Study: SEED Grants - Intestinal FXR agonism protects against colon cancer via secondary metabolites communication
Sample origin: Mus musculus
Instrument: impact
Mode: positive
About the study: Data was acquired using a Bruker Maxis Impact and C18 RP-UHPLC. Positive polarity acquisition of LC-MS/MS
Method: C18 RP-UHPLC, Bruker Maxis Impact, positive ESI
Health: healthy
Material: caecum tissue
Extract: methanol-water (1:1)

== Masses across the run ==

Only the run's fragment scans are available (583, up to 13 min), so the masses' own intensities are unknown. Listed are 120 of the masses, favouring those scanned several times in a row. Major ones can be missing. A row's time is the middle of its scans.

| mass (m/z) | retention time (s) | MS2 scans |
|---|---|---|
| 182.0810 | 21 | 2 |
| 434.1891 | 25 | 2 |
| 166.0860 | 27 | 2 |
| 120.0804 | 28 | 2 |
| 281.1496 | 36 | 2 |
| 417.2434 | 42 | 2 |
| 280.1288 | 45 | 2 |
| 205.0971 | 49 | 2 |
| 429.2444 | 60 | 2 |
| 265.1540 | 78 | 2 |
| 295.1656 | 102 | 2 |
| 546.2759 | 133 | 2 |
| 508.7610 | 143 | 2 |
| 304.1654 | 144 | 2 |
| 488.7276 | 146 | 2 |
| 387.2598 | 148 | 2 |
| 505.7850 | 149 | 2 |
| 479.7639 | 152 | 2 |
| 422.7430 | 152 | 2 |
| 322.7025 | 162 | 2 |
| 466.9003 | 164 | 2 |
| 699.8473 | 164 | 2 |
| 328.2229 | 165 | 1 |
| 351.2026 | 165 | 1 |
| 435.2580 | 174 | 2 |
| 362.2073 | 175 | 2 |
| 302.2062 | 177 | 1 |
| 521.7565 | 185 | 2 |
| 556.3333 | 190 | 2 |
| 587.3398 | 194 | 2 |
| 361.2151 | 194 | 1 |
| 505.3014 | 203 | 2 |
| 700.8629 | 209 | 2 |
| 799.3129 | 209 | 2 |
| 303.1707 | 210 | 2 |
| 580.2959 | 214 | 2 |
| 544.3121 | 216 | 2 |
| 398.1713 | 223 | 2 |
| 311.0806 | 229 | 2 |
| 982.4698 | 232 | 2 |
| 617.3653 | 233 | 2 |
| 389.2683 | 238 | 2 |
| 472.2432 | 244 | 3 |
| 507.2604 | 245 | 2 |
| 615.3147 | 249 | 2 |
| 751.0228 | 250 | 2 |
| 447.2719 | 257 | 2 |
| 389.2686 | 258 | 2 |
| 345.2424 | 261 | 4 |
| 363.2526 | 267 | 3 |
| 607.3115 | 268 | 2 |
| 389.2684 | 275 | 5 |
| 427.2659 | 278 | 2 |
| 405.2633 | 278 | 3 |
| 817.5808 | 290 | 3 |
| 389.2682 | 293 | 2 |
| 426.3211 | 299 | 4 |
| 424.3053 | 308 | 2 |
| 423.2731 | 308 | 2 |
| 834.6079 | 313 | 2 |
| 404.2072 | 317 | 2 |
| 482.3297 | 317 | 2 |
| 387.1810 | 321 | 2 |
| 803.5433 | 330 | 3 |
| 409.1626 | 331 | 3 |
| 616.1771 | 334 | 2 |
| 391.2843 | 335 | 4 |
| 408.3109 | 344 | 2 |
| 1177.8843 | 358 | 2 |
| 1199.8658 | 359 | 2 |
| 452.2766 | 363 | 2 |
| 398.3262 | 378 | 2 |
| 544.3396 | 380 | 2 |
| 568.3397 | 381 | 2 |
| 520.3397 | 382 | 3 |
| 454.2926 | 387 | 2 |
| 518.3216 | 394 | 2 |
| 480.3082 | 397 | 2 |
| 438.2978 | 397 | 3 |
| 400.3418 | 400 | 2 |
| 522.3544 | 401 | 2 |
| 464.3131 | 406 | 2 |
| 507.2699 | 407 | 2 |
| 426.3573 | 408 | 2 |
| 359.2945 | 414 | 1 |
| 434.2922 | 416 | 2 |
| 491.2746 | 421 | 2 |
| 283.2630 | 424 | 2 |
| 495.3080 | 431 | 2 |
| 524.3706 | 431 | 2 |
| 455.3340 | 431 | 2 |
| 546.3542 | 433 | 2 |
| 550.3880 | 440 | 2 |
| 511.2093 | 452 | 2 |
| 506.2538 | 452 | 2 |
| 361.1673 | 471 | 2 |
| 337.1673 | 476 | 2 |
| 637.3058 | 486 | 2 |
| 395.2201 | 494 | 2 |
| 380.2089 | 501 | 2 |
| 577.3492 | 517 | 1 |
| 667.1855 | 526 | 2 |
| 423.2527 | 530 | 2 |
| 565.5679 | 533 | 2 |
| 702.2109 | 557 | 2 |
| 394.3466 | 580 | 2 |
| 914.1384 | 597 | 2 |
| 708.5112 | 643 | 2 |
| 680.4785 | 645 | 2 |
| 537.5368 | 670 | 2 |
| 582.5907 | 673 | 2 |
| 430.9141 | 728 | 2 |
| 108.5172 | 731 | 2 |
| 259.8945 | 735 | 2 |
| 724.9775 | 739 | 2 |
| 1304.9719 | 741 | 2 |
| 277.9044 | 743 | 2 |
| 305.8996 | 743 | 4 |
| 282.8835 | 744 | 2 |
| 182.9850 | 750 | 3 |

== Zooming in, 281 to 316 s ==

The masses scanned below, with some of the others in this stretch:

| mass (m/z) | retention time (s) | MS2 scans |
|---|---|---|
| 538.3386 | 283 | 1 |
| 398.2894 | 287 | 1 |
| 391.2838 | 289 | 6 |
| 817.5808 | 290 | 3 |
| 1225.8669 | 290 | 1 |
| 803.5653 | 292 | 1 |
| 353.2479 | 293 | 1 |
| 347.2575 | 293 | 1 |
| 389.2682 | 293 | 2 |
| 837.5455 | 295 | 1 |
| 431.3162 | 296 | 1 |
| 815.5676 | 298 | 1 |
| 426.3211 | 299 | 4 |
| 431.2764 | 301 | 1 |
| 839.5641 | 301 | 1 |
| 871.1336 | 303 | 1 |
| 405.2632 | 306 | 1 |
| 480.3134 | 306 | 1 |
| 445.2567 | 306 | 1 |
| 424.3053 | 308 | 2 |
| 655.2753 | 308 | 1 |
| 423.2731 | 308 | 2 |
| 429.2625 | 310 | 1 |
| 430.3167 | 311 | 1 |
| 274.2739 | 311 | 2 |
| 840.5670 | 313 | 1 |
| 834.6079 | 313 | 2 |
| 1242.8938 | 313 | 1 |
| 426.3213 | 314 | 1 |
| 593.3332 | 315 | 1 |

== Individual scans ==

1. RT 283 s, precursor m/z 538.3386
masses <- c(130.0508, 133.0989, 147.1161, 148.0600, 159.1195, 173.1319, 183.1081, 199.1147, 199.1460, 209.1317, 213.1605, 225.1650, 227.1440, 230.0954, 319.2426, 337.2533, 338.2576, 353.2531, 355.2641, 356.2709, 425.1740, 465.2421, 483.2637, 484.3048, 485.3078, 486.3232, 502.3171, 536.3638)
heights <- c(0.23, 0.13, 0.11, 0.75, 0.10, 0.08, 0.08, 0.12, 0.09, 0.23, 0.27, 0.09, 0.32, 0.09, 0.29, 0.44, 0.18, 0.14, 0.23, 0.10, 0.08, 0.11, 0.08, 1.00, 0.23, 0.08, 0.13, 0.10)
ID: Likely formula C29H47NO8 ([M+H]+, ion C29H48NO8+).

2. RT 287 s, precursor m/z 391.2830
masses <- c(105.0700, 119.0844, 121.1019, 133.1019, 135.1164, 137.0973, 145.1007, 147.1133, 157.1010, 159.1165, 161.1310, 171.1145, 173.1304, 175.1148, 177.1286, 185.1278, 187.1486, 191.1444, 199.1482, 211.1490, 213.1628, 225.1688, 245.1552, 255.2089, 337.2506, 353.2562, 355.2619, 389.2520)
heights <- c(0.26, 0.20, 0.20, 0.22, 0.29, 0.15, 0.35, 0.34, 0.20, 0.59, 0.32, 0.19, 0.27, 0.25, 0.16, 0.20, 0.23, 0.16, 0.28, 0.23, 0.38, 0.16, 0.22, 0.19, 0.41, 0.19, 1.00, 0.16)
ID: Tentative composition C24H39O4+.

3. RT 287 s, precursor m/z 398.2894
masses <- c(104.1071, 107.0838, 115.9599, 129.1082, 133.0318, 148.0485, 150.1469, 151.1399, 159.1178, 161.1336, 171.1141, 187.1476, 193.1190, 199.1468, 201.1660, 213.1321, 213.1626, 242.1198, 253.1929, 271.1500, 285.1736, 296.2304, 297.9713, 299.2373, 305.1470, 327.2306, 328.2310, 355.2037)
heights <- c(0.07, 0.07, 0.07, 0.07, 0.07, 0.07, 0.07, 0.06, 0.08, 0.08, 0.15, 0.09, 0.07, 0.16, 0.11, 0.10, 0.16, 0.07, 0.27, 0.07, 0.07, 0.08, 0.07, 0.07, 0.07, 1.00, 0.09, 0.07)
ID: Likely formula C22H36O5 ([M+NH4]+, ion C22H40NO5+).
Peak formulas, by exact mass:
- 327.2306 C22H31O2+
- 299.2373 C21H31O+
- 213.1626 C16H21+
- 199.1468 C15H19+
- 187.1476 C14H19+
Possible structures for C22H36O5 [M+NH4]+ (probability):
- Prostalene, CCCCCC(C)(O)C=CC1C(O)CC(O)C1CC=C=CCCC(=O)OC 20%
- CC12CCC(O)CC1CC(O)C1C3CCC(CCCC(=O)O)C3C(O)CC12 9%
- Bisnorcholic acid, CC(C(=O)O)C1CCC2C3C(O)CC4CC(O)CCC4(C)C3CC(O)C12C 6%
- CC12CCC(O)CC1CC(O)C1C2CC(O)C2(C)C(CCC(=O)O)CCC12 5%
- Dinoravicholic acid, CC(C(=O)O)C1C(O)CC2C3C(O)CC4CC(O)CCC4(C)C3CCC21C 3%
- something else 57%

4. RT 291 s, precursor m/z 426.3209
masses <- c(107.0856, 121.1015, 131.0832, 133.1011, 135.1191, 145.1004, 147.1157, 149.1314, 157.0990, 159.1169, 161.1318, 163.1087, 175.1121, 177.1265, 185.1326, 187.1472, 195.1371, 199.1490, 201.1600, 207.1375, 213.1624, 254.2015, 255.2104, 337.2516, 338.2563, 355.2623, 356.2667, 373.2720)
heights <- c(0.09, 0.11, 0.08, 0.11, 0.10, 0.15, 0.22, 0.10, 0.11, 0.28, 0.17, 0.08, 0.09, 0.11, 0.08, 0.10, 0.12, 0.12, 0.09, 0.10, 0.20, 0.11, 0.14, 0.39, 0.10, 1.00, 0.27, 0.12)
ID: Likely Muricholic acid, CC(CCC(=O)O)C1CCC2C3C(O)C(O)C4CC(O)CCC4(C)C3CCC12C (C24H40O5, [M+NH4]+).
Peak formulas, by exact mass:
- 373.2720 C24H37O3+
- 355.2623 C24H35O2+
- 337.2516 C24H33O+
- 213.1624 C16H21+
- 207.1375 C13H19O2+
- 195.1371 C12H19O2+
- 187.1472 C14H19+
- 185.1326 C14H17+
- 177.1265 C12H17O+
- 175.1121 C12H15O+
- 161.1318 C12H17+
- 159.1169 C12H15+
- 149.1314 C11H17+
- 147.1157 C11H15+
- 145.1004 C11H13+
- 133.1011 C10H13+
- 121.1015 C9H13+
- 107.0856 C8H11+
Possible structures for C24H40O5 [M+NH4]+ (probability):
- Muricholic acid, CC(CCC(=O)O)C1CCC2C3C(O)C(O)C4CC(O)CCC4(C)C3CCC12C 71%
- CC(CCC(=O)O)C1CCC2C3C(O)CC4CC(O)CCC4(C)C3C(O)CC12C 5%
- something else 24%

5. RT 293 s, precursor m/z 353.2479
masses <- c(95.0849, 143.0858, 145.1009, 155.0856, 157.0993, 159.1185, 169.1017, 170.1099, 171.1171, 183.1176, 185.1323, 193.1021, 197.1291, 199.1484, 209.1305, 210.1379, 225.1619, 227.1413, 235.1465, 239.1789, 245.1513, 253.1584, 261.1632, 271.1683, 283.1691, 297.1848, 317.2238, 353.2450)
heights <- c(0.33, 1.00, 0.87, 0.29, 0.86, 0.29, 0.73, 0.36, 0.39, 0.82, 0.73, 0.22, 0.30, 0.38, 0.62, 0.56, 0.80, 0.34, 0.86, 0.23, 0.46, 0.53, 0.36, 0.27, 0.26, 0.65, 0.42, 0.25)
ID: Composition C24H33O2+; not identified further. This scan alone may not settle the call.

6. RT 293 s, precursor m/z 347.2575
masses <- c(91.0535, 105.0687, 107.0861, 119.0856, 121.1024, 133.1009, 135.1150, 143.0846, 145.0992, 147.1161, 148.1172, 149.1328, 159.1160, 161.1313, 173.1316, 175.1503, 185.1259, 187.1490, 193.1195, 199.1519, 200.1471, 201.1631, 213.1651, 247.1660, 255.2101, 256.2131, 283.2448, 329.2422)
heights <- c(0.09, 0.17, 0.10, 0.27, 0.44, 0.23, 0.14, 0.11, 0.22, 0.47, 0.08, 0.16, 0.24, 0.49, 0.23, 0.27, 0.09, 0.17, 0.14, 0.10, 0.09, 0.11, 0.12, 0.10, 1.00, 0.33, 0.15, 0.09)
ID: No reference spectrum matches. No confident formula. By mass alone: 173.1316 C13H17+, 159.1160 C12H15+, 149.1328 C11H17+, 147.1161 C11H15+, 133.1009 C10H13+, 119.0856 C9H11+, 91.0535 C7H7+.

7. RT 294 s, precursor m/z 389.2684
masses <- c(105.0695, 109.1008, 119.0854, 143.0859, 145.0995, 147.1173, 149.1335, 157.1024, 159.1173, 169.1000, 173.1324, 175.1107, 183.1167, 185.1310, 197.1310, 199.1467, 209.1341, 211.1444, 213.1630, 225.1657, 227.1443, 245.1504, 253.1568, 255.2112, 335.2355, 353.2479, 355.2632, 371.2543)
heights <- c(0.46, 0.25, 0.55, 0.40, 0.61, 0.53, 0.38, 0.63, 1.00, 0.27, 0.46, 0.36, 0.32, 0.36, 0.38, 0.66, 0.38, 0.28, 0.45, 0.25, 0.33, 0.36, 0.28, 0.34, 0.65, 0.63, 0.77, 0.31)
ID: Composition C24H37O4+; not identified further. Class: Steroids and steroid derivatives.
Peak formulas, by exact mass:
- 353.2479 C24H33O2+
- 335.2355 C24H31O+
- 255.2112 C19H27+
- 213.1630 C16H21+
- 183.1167 C14H15+
- 175.1107 C12H15O+
- 173.1324 C13H17+
- 169.1000 C13H13+
- 159.1173 C12H15+
- 147.1173 C11H15+
- 143.0859 C11H11+
- 119.0854 C9H11+
- 109.1008 C8H13+
- 105.0695 C8H9+
Possible structures (probability):
- 3,12-Diketocholanic acid, CC(CCC(=O)O)C1CCC2C3CCC4CC(=O)CCC4(C)C3CC(=O)C12C as [M+H]+ 27%
- CC(CCC(=O)O)C1CCC2C3C(=O)C(O)C4CC(O)CCC4(C)C3CCC12C as [M+H-H2O]+ 6%
- 7-Ketodeoxycholic acid, CC(CCC(=O)O)C1CCC2C3C(=O)CC4CC(O)CCC4(C)C3CC(O)C12C as [M+H-H2O]+ 4%
- 3,7-Diketocholanic acid, CC(CCC(=O)O)C1CCC2C3C(=O)CC4CC(=O)CCC4(C)C3CCC12C as [M+H]+ 3%
- CC(CCC(=O)O)C1CCC2C3C(=O)CC4CC(O)CCC4(C)C3C(O)CC12C as [M+H-H2O]+ 3%
- something else 57%

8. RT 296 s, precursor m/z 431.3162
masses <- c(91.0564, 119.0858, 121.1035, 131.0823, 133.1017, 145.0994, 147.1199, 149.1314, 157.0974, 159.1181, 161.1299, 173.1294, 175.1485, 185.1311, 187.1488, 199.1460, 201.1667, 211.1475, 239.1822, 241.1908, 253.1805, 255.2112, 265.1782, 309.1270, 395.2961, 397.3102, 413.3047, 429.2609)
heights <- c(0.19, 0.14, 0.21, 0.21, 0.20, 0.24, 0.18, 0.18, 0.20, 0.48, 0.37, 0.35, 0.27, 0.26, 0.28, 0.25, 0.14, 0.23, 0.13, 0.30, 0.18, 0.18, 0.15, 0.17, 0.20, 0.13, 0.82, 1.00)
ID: Composition C27H43O4+; not identified further. This scan alone may not settle the call.

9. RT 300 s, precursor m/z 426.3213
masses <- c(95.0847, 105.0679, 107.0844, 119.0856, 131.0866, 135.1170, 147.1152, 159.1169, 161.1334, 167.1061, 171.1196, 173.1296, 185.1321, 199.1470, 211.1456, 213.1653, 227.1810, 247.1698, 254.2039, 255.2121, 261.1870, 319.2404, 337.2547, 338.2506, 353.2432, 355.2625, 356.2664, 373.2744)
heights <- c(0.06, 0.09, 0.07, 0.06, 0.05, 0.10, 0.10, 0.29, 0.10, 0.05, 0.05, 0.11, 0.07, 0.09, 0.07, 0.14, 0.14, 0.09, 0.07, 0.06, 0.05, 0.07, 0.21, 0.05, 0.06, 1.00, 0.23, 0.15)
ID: Likely formula C24H40O5 ([M+NH4]+, ion C24H44NO5+). This scan alone may not settle the call.
Peak formulas, by exact mass:
- 373.2744 C24H37O3+
- 355.2625 C24H35O2+
- 199.1470 C15H19+
- 185.1321 C14H17+
- 167.1061 C10H15O2+
- 159.1169 C12H15+
- 135.1170 C10H15+
- 119.0856 C9H11+
- 107.0844 C8H11+
- 95.0847 C7H11+
Possible structures for C24H40O5 [M+NH4]+ (probability):
- Muricholic acid, CC(CCC(=O)O)C1CCC2C3C(O)C(O)C4CC(O)CCC4(C)C3CCC12C 25%
- 1beta,3alpha,7alpha-Trihydroxy-5beta-cholan-24-oic Acid, CC(CCC(=O)O)C1CCC2C3C(O)CC4CC(O)CC(O)C4(C)C3CCC12C 11%
- 1,3,12-Trihydroxycholan-24-oic acid, CC(CCC(=O)O)C1CCC2C3CCC4CC(O)CC(O)C4(C)C3CC(O)C12C 7%
- cholic acid, CC(CCC(=O)O)C1CCC2C3C(O)CC4CC(O)CCC4(C)C3CC(O)C12C 6%
- avicholic acid, CC(CCC(=O)O)C1C(O)CC2C3C(O)CC4CC(O)CCC4(C)C3CCC21C 4%
- something else 47%

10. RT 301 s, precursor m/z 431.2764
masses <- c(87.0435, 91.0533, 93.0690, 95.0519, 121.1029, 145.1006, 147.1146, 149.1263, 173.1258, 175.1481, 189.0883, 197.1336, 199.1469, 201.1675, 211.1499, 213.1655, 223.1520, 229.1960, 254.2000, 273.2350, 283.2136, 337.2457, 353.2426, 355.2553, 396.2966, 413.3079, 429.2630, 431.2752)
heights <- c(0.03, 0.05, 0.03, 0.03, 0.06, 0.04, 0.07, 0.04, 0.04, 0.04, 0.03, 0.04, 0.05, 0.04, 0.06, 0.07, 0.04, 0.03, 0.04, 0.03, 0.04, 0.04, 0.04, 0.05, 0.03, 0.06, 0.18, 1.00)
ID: Elutes with scan 4, and together they fit one molecule, C24H40O5, as [M+NH4]+ there and [M+Na]+ here. So this ion is probably C24H40NaO5+.

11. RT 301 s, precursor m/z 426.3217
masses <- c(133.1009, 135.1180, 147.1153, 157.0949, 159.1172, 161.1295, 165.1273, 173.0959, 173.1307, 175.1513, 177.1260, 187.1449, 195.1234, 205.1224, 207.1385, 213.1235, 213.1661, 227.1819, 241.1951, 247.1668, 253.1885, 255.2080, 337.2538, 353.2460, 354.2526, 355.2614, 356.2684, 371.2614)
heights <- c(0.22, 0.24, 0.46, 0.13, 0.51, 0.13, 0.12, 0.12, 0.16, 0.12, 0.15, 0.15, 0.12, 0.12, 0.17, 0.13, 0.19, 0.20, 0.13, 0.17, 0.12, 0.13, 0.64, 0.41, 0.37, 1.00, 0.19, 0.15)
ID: [M+NH4]+ of C24H40O5; best candidate, uncertain: Muricholic acid, CC(CCC(=O)O)C1CCC2C3C(O)C(O)C4CC(O)CCC4(C)C3CCC12C.

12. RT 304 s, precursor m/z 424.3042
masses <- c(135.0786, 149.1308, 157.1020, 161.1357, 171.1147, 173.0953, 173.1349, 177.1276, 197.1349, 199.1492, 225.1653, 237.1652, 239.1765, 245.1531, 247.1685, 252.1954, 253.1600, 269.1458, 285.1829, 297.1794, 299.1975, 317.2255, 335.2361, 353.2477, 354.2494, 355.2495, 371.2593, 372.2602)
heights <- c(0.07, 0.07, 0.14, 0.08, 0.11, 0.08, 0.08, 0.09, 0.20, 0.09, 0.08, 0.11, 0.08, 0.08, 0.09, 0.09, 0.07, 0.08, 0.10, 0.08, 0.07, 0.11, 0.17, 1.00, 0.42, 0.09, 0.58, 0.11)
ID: Composition C24H42NO5+; not identified further.

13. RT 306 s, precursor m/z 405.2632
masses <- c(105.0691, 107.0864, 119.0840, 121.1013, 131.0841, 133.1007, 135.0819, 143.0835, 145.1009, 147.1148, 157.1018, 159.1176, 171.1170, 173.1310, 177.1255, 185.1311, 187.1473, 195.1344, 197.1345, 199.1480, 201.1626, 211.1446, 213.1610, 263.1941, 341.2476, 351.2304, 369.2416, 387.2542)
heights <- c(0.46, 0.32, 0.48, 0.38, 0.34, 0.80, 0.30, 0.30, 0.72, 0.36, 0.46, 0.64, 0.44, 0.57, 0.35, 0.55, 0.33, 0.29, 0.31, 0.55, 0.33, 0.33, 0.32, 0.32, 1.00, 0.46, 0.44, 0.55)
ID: Composition C24H37O5+; not identified further.

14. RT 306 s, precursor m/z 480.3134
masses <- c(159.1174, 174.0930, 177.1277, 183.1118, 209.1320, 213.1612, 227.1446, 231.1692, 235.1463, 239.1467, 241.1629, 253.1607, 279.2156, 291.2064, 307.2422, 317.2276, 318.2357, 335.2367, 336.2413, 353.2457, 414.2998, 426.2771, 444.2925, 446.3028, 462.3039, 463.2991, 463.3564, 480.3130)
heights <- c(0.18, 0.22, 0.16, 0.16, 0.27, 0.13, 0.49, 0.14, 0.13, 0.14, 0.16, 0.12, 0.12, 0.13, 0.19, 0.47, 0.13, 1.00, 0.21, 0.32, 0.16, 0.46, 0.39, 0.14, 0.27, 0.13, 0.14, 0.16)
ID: Composition C27H46NO4S+; not identified further. This scan alone may not settle the call.

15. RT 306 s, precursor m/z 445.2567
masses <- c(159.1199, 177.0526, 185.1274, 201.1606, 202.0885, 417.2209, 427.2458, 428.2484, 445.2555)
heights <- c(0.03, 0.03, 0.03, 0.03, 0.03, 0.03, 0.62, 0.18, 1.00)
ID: Tentative composition C24H38NaO6+. Another ion of the same compound would help confirm this.
Peak formulas, by exact mass:
- 445.2555 C24H38NaO6+ precursor
- 427.2458 C24H36NaO5+
- 177.0526 C8H10NaO3+

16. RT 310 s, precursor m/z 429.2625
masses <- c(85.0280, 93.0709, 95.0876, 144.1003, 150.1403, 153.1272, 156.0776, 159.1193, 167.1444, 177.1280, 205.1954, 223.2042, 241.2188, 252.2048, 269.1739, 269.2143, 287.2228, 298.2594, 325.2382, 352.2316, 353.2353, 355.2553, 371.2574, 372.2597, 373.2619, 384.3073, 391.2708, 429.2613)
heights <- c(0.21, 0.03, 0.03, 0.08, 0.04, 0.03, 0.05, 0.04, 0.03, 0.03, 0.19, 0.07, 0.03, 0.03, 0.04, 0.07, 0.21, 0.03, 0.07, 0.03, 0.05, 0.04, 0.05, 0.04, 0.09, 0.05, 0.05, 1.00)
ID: Tentative composition C26H37O5+. This scan alone may not settle the call.

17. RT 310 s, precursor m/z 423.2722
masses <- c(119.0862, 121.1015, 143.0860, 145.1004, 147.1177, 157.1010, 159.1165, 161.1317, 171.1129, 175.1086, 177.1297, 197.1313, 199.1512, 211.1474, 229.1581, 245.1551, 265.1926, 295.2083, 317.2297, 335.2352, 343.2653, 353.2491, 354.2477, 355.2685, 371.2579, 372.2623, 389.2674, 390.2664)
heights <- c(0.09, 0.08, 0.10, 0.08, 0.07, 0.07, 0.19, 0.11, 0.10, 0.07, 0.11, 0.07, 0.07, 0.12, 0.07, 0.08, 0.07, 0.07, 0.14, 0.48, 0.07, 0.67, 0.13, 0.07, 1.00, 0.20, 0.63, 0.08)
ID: Likely formula C24H38O6 ([M+H]+, ion C24H39O6+).

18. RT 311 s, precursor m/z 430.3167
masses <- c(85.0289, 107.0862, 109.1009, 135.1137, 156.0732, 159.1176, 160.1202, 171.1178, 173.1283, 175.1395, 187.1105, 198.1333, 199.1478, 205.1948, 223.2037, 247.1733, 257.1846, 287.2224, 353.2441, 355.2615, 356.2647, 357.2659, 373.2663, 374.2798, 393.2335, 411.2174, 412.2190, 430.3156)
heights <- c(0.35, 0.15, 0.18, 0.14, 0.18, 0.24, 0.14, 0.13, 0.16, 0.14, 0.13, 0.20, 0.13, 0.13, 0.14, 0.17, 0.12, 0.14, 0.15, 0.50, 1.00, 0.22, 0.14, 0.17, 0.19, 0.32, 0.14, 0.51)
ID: Tentative composition C23H44NO6+. This scan alone may not settle the call.

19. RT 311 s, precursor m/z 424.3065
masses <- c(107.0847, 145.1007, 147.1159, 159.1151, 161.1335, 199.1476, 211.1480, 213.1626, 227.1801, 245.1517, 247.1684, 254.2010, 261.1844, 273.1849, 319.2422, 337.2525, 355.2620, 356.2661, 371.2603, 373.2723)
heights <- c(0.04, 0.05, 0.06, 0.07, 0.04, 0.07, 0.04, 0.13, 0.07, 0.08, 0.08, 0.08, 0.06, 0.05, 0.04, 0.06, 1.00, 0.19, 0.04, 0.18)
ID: Tentative composition C24H42NO5+.

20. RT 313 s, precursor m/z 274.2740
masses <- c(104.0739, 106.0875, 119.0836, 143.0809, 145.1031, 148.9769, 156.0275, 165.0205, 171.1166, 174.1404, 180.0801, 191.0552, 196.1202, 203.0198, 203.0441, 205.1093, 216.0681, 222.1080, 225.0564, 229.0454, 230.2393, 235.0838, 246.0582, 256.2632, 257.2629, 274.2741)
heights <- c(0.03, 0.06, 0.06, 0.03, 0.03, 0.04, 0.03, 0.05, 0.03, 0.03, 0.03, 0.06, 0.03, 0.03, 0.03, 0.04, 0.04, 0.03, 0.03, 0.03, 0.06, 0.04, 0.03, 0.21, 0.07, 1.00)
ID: Composition C16H36NO2+; not identified further.

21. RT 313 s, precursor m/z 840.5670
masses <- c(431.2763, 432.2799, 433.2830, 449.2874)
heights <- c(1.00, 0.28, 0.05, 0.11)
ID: Composition C48H80NaO10+; not identified further. What was isolated is the M+1 isotope of that ion.

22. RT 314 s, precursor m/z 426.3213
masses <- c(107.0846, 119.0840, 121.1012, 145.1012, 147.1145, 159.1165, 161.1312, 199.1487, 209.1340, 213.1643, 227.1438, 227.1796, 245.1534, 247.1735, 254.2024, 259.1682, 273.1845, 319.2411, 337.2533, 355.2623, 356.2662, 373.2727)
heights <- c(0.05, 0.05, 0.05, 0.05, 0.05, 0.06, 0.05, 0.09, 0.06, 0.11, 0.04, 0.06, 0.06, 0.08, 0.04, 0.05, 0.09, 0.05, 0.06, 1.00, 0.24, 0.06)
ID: cholic acid, CC(CCC(=O)O)C1CCC2C3C(O)CC4CC(O)CCC4(C)C3CC(O)C12C or a close isomer (C24H40O5, [M+NH4]+).
Peak formulas, by exact mass:
- 373.2727 C24H37O3+
- 355.2623 C24H35O2+
- 227.1796 C17H23+
- 213.1643 C16H21+
- 199.1487 C15H19+
- 159.1165 C12H15+
- 145.1012 C11H13+
- 121.1012 C9H13+
- 107.0846 C8H11+
Possible structures for C24H40O5 [M+NH4]+ (probability):
- cholic acid, CC(CCC(=O)O)C1CCC2C3C(O)CC4CC(O)CCC4(C)C3CC(O)C12C 44%
- Muricholic acid, CC(CCC(=O)O)C1CCC2C3C(O)C(O)C4CC(O)CCC4(C)C3CCC12C 10%
- CC(CCC(=O)O)C1C(O)CC2C3C(O)CC4CCCCC4(C)C3CC(O)C21C 7%
- CC(CCC(=O)O)C1CC(O)C2C3CCC4CC(O)CCC4(C)C3C(O)CC12C 5%
- 1,3,12-Trihydroxycholan-24-oic acid, CC(CCC(=O)O)C1CCC2C3CCC4CC(O)CC(O)C4(C)C3CC(O)C12C 4%
- something else 30%

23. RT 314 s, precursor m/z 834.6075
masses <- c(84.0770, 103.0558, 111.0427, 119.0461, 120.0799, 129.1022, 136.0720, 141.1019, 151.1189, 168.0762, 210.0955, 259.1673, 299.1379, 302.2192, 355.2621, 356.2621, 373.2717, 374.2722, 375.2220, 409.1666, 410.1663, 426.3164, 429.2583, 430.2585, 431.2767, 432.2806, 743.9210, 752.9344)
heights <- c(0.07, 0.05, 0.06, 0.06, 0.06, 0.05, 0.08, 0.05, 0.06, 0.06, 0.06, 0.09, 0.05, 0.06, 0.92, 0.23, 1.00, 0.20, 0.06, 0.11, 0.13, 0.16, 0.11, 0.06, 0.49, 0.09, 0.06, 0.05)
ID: Elutes with scan 22, and the two masses fit one molecule, C24H40O5, as [M+NH4]+ there and [2M+NH4]+ here. That would make the ion C48H84NO10+.
Peak formulas, by exact mass:
- 430.2585 C25H36NO5+
- 429.2583 C33H33+
- 373.2717 C24H37O3+
- 355.2621 C24H35O2+

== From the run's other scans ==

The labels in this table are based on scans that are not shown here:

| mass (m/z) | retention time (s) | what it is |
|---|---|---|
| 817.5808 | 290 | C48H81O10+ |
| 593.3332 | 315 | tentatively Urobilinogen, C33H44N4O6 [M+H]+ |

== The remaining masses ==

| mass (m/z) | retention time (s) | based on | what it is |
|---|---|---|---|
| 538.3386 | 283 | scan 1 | probably C29H47NO8 [M+H]+ |
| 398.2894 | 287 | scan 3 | probably C22H36O5 [M+NH4]+ |
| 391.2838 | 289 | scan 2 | tentatively C24H39O4+ |
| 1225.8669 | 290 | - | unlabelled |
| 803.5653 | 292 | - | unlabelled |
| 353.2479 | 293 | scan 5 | probably C24H33O2+ |
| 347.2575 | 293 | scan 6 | unlabelled |
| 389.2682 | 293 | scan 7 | C24H37O4+ |
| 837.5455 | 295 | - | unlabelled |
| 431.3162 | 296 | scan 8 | probably C27H43O4+ |
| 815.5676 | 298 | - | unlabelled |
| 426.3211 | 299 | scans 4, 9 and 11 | likely Muricholic acid, C24H40O5 [M+NH4]+ |
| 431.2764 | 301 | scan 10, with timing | probably [M+Na]+ of the molecule that gives 426.3211 (likely Muricholic acid) |
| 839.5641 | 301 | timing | probably [2M+Na]+ of the molecule that gives 426.3211 (likely Muricholic acid) |
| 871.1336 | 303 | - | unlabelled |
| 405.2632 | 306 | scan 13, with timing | probably [M+H-H2O]+ of the molecule that gives 423.2731 (C24H38O6) |
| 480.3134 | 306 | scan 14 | probably C27H46NO4S+ |
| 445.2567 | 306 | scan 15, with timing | probably [M+Na]+ of the molecule that gives 423.2731 (C24H38O6) |
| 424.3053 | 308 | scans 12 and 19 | probably C24H42NO5+ |
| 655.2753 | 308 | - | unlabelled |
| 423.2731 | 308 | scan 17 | probably C24H38O6 [M+H]+ |
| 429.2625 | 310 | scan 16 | tentatively C26H37O5+ |
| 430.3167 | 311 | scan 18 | tentatively C23H44NO6+ |
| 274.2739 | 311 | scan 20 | probably C16H36NO2+ |
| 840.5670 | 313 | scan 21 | perhaps an isotope peak of C48H80NaO10+ |
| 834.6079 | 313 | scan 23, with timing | probably [2M+NH4]+ of the molecule that gives 426.3213 (cholic acid or an isomer) |
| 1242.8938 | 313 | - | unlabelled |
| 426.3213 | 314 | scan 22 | cholic acid or an isomer, C24H40O5 [M+NH4]+ |

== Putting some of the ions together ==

- At 299 s, 3 masses probably come from one molecule, likely Muricholic acid (C24H40O5): 426.3211 [M+NH4]+, 431.2764 [M+Na]+ and 839.5641 [2M+Na]+.
- At 308 s, 3 masses probably come from one molecule, C24H38O6: 423.2731 [M+H]+, 445.2567 [M+Na]+ and 405.2632 [M+H-H2O]+.
- At 314 s, 2 masses probably come from one molecule, cholic acid or an isomer (C24H40O5): 426.3213 [M+NH4]+ and 834.6079 [2M+NH4]+.